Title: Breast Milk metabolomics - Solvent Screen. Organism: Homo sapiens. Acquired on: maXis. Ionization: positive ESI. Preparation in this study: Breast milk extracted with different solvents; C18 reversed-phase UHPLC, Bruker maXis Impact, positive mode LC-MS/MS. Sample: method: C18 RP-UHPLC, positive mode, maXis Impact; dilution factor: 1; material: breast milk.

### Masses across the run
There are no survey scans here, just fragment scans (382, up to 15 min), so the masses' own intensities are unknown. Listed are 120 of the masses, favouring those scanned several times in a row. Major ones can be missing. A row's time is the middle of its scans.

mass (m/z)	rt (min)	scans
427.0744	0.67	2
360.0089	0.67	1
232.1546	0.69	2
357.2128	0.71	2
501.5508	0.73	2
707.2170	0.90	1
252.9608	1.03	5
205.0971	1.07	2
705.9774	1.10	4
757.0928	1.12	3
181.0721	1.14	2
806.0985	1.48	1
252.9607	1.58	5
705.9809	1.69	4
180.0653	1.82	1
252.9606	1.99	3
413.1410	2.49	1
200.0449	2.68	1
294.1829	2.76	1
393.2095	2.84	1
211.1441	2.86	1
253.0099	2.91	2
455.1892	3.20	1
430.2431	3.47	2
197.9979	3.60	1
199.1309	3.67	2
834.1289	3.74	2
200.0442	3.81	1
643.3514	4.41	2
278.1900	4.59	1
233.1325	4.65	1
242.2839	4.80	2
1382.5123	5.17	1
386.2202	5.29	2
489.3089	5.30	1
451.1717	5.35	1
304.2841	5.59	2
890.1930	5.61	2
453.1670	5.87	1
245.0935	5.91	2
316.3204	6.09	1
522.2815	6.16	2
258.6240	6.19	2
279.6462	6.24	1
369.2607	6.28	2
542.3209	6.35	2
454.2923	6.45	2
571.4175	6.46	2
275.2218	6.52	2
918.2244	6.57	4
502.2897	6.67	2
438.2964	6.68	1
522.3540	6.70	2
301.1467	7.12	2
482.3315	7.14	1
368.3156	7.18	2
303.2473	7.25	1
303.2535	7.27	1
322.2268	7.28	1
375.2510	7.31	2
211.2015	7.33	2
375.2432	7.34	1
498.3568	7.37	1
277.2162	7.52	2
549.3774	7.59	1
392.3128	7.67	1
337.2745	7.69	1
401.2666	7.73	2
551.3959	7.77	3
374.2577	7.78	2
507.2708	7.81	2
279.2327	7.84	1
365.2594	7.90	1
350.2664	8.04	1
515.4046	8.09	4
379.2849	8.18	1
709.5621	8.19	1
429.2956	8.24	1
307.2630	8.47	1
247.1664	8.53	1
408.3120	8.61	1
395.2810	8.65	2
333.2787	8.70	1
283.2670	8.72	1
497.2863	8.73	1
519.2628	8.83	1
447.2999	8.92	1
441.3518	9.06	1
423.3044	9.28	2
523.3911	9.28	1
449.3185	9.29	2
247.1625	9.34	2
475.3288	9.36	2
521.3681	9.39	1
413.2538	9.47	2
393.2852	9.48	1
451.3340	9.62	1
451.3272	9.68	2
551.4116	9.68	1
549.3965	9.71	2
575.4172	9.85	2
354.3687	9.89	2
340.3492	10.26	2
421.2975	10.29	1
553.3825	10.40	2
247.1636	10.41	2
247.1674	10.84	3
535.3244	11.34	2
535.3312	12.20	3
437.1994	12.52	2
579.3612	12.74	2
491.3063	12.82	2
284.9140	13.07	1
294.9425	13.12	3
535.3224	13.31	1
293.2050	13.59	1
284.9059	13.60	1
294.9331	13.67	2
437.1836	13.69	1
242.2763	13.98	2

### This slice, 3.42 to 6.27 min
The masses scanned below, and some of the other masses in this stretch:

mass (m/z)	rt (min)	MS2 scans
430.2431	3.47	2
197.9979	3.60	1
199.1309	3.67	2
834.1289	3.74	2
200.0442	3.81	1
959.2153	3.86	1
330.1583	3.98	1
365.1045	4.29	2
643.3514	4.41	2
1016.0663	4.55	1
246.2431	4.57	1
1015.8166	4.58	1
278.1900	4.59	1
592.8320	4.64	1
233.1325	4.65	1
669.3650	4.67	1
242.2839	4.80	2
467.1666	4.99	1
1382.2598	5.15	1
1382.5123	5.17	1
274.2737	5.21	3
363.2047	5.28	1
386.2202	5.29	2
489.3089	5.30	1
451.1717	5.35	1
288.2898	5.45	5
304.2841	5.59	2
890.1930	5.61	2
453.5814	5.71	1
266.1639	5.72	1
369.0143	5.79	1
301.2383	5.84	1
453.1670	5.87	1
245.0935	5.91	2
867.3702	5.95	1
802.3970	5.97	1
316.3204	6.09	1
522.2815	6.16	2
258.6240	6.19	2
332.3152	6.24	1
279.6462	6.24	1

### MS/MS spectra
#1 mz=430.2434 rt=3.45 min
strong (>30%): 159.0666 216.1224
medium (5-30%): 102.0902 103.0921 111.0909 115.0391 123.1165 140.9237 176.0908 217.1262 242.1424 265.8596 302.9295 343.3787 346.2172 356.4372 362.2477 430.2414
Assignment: Likely COC(=O)CCC(=O)OCCN1C(C)(C)CC(OC(=O)CCC(=O)OC)CC1(C)C (C21H35NO8, [M+H]+). This scan alone may not settle the call. (p = 0.73).
Possible structures for C21H35NO8 [M+H]+ (probability): COC(=O)CCC(=O)OCCN1C(C)(C)CC(OC(=O)CCC(=O)OC)CC1(C)C (0.73); other (0.27)
Fragment ions: 430.2414 = C21H36NO8+ (precursor); 216.1224 = C10H18NO4+; 176.0908 = C7H14NO4+; 123.1165 = C9H15+; 115.0391 = C5H7O3+; 102.0902 = C5H12NO+

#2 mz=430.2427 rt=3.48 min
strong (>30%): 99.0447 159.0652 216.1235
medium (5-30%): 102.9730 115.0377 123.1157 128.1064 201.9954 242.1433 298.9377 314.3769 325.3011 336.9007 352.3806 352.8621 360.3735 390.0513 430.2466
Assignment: Likely COC(=O)CCC(=O)OCCN1C(C)(C)CC(OC(=O)CCC(=O)OC)CC1(C)C (C21H35NO8, [M+H]+). This scan alone may not settle the call. (p = 0.73).
Possible structures for C21H35NO8 [M+H]+ (probability): COC(=O)CCC(=O)OCCN1C(C)(C)CC(OC(=O)CCC(=O)OC)CC1(C)C (0.73); other (0.27)
Fragment ions: 430.2466 = C21H36NO8+ (precursor); 216.1235 = C10H18NO4+; 159.0652 = C7H11O4+; 128.1064 = C7H14NO+; 123.1157 = C9H15+; 115.0377 = C5H7O3+; 99.0447 = C5H7O2+

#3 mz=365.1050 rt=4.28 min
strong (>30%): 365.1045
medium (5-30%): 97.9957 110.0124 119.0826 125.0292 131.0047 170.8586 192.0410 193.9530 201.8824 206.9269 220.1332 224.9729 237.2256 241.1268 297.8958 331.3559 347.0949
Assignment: Tentative composition C12H22NaO11+. Some main peaks are unassigned, so the spectrum may be mixed.

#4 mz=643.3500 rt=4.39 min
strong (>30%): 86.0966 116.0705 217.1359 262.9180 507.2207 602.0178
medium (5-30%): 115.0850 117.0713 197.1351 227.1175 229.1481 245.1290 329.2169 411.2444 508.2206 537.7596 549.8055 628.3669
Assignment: Fragments with one fitting formula: 116.0705 C5H10NO2+, 115.0850 C5H11N2O+, 86.0966 C5H12N+. Commonly read as 86.0966 (leucine or isoleucine immonium), though other structures fit. Formula: undetermined. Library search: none.

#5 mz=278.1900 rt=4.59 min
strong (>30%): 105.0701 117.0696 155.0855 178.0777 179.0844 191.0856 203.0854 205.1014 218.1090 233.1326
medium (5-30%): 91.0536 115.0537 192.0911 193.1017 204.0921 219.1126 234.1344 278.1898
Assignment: Ion formula C20H24N+; adduct and structure open. (p = 1.00). Likely class: Dibenzocycloheptenes.
Fragment ions: 278.1898 = C20H24N+ (precursor); 233.1326 = C18H17+ (loss of C2H7N); 205.1014 = C16H13+ (loss of C4H11N); 193.1017 = C15H13+ (loss of C5H11N); 191.0856 = C15H11+ (loss of C5H13N); 179.0844 = C14H11+ (loss of C6H13N); 155.0855 = C12H11+; 117.0696 = C9H9+; 115.0537 = C9H7+; 105.0701 = C8H9+; 91.0536 = C7H7+

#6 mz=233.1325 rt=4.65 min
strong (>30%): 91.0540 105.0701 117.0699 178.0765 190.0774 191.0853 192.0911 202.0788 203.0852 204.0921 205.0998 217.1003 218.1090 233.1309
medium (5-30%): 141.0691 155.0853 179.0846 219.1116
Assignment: Ion formula C18H17+; adduct and structure open. (p = 1.00). Likely class: Dibenzocycloheptenes.
Fragment ions: 233.1309 = C18H17+ (precursor); 217.1003 = C17H13+ (loss of CH4); 205.0998 = C16H13+ (loss of C2H4); 203.0852 = C16H11+ (loss of C2H6); 191.0853 = C15H11+ (loss of C3H6); 179.0846 = C14H11+ (loss of C4H6); 155.0853 = C12H11+ (loss of C6H6); 141.0691 = C11H9+ (loss of C7H8); 117.0699 = C9H9+; 105.0701 = C8H9+; 91.0540 = C7H7+

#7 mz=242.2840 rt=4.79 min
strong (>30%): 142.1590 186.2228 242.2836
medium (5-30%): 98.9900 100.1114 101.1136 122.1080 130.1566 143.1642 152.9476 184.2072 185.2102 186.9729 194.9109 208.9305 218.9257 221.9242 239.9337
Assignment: Ion formula C16H36N+; adduct and structure open. (p = 0.99). Likely class: Organonitrogen compounds.
Fragment ions: 242.2836 = C16H36N+ (precursor); 186.2228 = C12H28N+ (loss of C4H8); 184.2072 = C12H26N+ (loss of C4H10); 142.1590 = C9H20N+; 100.1114 = C6H14N+

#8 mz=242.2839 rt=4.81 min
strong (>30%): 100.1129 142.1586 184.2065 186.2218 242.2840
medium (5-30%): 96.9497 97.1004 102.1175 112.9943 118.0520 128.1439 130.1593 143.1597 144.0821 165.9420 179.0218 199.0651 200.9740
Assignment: Ion formula C16H36N+; adduct and structure open. (p = 0.99). Likely class: Organonitrogen compounds.
Fragment ions: 242.2840 = C16H36N+ (precursor); 186.2218 = C12H28N+ (loss of C4H8); 184.2065 = C12H26N+ (loss of C4H10); 142.1586 = C9H20N+; 130.1593 = C8H20N+; 128.1439 = C8H18N+; 100.1129 = C6H14N+; 97.1004 = C7H13+

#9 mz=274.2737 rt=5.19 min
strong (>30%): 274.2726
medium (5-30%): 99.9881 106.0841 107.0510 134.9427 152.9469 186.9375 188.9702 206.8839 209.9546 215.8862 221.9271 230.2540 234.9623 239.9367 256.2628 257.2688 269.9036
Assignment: Tentative composition C16H36NO2+.

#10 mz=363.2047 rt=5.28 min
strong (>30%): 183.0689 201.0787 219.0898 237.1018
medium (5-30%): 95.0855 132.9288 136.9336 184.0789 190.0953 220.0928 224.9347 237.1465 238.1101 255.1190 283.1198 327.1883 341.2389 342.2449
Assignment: Fragments with one fitting formula: 95.0855 C7H11+. Formula: undetermined. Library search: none.

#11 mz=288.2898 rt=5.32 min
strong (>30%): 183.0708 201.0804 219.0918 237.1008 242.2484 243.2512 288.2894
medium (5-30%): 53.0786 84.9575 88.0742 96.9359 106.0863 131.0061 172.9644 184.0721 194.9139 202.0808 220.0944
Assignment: Tentative composition C17H38NO2+. Some main peaks are unassigned, so the spectrum may be mixed.

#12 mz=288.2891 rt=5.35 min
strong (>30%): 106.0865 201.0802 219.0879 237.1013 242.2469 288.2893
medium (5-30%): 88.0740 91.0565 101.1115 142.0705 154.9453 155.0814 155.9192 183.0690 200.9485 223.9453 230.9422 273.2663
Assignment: Tentative composition C17H38NO2+. Some main peaks are unassigned, so the spectrum may be mixed.

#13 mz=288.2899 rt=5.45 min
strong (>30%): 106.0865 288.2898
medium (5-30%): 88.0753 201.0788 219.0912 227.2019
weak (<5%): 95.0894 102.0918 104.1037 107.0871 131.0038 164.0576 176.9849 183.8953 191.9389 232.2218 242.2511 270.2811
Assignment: Tentative composition C17H38NO2+. (p = 0.87).
Possible structures for C17H34O2 [M+NH4]+ (probability): Methyl hexadecanoate, CCCCCCCCCCCCCCCC(=O)OC (0.28); FA 17:0, CCCCCCCCCCCCCCCCC(=O)O (0.13); other (0.59)
Fragment ions: 288.2898 = C17H38NO2+ (precursor); 270.2811 = C17H36NO+ (loss of H2O); 106.0865 = C4H12NO2+; 102.0918 = C5H12NO+; 88.0753 = C4H10NO+

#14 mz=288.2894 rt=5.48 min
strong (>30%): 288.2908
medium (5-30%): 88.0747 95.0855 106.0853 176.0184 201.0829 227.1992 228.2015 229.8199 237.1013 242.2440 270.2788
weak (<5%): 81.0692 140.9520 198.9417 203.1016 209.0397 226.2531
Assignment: Tentative composition C17H38NO2+.

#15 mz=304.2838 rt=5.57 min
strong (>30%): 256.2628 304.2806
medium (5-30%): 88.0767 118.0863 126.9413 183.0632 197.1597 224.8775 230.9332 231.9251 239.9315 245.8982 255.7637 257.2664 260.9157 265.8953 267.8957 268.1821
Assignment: Fragments with one fitting formula: 118.0863 C5H12NO2+, 88.0767 C4H10NO+. Formula: undetermined. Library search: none.

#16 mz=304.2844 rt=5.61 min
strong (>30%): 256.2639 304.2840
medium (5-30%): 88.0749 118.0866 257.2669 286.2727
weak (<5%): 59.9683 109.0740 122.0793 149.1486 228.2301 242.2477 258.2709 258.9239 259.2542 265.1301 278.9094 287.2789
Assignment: Tentatively N,N-bis(2-hydroxyethyl)tridecan-1-amine oxide, CCCCCCCCCCCCC[N+]([O-])(CCO)CCO or a related isomer (C17H37NO3, [M+H]+). (p = 0.65). Likely class: Organonitrogen compounds.
Fragment ions: 304.2840 = C17H38NO3+ (precursor); 286.2727 = C17H36NO2+ (loss of H2O); 256.2639 = C16H34NO+ (loss of CH4O2); 118.0866 = C5H12NO2+; 88.0749 = C4H10NO+

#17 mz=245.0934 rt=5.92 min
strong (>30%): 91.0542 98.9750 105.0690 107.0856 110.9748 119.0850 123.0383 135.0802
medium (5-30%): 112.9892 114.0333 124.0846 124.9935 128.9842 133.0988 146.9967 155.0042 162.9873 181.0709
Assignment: Fragments with one fitting formula: 107.0856 C8H11+, 91.0542 C7H7+. Commonly read as 91.0542 (benzyl or tropylium), though other structures fit. Formula: undetermined. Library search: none.

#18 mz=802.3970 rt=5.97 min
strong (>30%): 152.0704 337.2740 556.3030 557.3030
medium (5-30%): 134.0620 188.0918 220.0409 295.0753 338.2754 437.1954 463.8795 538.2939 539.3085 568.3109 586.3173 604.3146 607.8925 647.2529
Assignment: Formula: undetermined. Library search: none.

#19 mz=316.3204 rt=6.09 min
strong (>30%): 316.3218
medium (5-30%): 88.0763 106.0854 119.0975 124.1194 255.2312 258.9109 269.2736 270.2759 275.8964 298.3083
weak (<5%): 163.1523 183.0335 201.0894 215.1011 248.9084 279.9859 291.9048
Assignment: Tentative composition C19H42NO2+.

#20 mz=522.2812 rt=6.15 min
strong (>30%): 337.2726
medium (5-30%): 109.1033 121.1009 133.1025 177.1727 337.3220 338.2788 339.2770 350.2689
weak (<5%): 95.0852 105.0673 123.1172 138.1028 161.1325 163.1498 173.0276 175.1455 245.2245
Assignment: Tentatively the lipid LPS 18:2 (C24H44NO9P, [M+H]+). (p = 0.66).
Fragment ions: 350.2689 = C21H36NO3+; 337.2726 = C21H37O3+; 245.2245 = C18H29+; 161.1325 = C12H17+; 133.1025 = C10H13+; 123.1172 = C9H15+; 121.1009 = C9H13+; 95.0852 = C7H11+

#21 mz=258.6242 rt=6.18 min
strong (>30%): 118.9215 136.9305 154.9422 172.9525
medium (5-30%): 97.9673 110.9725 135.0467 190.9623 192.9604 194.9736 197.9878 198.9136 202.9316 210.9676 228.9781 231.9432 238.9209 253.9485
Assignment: Likely inorganic or metal-containing ion. (p = 0.80)

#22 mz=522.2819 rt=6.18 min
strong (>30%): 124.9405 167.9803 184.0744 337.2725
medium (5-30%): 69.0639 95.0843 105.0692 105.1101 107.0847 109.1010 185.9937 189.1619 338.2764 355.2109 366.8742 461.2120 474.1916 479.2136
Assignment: Tentatively the lipid LPS 18:2 (C24H44NO9P, [M+H]+). This scan alone may not settle the call. (p = 0.69).
Fragment ions: 355.2109 = C19H31O6+; 337.2725 = C21H37O3+; 189.1619 = C14H21+; 185.9937 = C6H5NO4P+; 109.1010 = C8H13+; 107.0847 = C8H11+; 105.0692 = C8H9+; 95.0843 = C7H11+

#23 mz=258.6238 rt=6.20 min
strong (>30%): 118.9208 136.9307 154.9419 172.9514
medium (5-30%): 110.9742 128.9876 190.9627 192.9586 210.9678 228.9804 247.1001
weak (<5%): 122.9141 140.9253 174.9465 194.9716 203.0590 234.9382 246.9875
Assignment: Likely inorganic or metal-containing ion. (p = 0.80)

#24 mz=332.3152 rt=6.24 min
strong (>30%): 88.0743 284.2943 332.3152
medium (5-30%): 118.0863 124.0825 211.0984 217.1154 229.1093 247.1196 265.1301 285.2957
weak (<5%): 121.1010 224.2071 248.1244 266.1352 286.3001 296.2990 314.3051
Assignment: Tentative composition C19H42NO3+. This scan alone may not settle the call. (p = 0.78).
Fragment ions: 332.3152 = C19H42NO3+ (precursor); 314.3051 = C19H40NO2+ (loss of H2O); 284.2943 = C18H38NO+ (loss of CH4O2); 121.1010 = C9H13+; 118.0863 = C5H12NO2+; 88.0743 = C4H10NO+

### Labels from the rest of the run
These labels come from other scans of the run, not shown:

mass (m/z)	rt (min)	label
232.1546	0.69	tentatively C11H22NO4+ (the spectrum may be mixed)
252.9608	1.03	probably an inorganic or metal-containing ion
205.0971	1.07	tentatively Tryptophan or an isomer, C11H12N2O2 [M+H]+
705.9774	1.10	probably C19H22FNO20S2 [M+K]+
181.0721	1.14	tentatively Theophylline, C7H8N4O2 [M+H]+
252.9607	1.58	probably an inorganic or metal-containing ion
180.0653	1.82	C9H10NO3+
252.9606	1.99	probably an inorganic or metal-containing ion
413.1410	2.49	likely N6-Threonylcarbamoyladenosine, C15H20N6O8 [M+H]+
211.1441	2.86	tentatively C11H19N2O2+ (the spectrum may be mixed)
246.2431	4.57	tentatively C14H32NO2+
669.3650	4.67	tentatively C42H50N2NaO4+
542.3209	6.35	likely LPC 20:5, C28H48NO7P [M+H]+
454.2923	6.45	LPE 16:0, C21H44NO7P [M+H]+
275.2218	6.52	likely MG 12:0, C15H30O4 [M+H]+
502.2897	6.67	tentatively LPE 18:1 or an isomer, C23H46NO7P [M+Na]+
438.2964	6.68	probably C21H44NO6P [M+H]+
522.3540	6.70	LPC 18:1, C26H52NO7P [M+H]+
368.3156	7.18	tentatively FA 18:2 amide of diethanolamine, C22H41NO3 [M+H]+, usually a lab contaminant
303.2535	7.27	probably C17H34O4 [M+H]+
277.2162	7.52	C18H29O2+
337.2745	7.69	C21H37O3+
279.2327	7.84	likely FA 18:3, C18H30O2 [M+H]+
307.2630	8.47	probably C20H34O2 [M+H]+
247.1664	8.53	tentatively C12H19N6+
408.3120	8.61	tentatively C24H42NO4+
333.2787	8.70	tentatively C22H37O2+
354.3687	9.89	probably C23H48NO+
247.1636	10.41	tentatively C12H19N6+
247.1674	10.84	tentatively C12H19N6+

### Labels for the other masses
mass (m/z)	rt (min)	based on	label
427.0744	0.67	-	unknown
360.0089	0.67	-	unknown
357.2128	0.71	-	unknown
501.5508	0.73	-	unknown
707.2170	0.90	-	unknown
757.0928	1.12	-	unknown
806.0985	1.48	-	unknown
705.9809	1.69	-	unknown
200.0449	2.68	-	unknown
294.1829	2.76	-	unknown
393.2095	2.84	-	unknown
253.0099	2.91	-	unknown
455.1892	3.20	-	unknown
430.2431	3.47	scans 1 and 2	likely COC(=O)CCC(=O)OCCN1C(C)(C)CC(OC(=O)CCC(=O)OC)CC1(C)C, C21H35NO8 [M+H]+, usually a lab contaminant
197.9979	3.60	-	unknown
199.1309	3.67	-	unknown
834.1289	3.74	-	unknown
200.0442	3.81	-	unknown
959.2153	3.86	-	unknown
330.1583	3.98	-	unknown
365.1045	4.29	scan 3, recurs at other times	tentatively C12H22NaO11+ (the spectrum may be mixed) (perhaps background, or a peak's tail)
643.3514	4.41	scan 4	unknown
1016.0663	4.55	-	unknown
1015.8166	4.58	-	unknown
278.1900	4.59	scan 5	C20H24N+
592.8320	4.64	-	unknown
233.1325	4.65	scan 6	C18H17+
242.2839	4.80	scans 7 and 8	C16H36N+
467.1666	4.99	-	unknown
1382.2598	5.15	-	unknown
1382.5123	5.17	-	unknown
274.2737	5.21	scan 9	tentatively C16H36NO2+
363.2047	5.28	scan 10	unknown
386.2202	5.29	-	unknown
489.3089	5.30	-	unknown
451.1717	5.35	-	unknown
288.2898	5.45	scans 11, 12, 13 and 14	tentatively C17H38NO2+ (the spectrum may be mixed)
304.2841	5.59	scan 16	tentatively N,N-bis(2-hydroxyethyl)tridecan-1-amine oxide or an isomer, C17H37NO3 [M+H]+, usually a lab contaminant
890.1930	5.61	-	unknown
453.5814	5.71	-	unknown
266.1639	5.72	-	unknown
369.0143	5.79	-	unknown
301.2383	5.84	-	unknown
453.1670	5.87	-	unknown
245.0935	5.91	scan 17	unknown
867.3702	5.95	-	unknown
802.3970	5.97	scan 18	unknown
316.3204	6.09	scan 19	tentatively C19H42NO2+
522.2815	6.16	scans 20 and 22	tentatively LPS 18:2, C24H44NO9P [M+H]+
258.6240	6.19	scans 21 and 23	probably an inorganic or metal-containing ion
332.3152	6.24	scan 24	tentatively C19H42NO3+
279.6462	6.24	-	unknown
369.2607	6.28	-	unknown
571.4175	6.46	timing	probably [2M+Na]+ of the molecule that gives 275.2218 (likely MG 12:0)
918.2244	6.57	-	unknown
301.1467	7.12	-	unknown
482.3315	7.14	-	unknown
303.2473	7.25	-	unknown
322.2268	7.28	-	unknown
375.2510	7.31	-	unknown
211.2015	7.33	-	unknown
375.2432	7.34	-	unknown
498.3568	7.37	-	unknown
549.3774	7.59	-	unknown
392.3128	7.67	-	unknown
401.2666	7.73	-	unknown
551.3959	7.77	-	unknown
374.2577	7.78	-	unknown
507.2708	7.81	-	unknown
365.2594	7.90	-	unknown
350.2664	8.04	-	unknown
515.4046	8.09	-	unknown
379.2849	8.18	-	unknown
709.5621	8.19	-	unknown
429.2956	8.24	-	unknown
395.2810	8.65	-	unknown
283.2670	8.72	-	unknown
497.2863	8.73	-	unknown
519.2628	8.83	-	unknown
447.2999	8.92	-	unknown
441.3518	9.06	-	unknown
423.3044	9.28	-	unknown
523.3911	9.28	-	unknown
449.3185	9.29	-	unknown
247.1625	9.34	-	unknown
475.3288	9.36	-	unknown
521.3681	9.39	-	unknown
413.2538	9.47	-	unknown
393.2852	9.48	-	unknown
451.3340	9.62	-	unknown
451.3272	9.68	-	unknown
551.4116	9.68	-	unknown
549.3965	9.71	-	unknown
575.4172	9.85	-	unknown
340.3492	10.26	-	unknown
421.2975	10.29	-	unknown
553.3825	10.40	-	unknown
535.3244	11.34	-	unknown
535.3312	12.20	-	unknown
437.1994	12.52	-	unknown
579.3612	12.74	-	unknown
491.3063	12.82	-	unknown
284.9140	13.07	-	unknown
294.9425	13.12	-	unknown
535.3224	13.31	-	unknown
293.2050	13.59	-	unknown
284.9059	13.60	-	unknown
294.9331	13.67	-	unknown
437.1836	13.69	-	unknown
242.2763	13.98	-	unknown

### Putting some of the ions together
- At 6.52 min, 2 masses probably come from one molecule, likely MG 12:0 (C15H30O4): 275.2218 [M+H]+ and 571.4175 [2M+Na]+.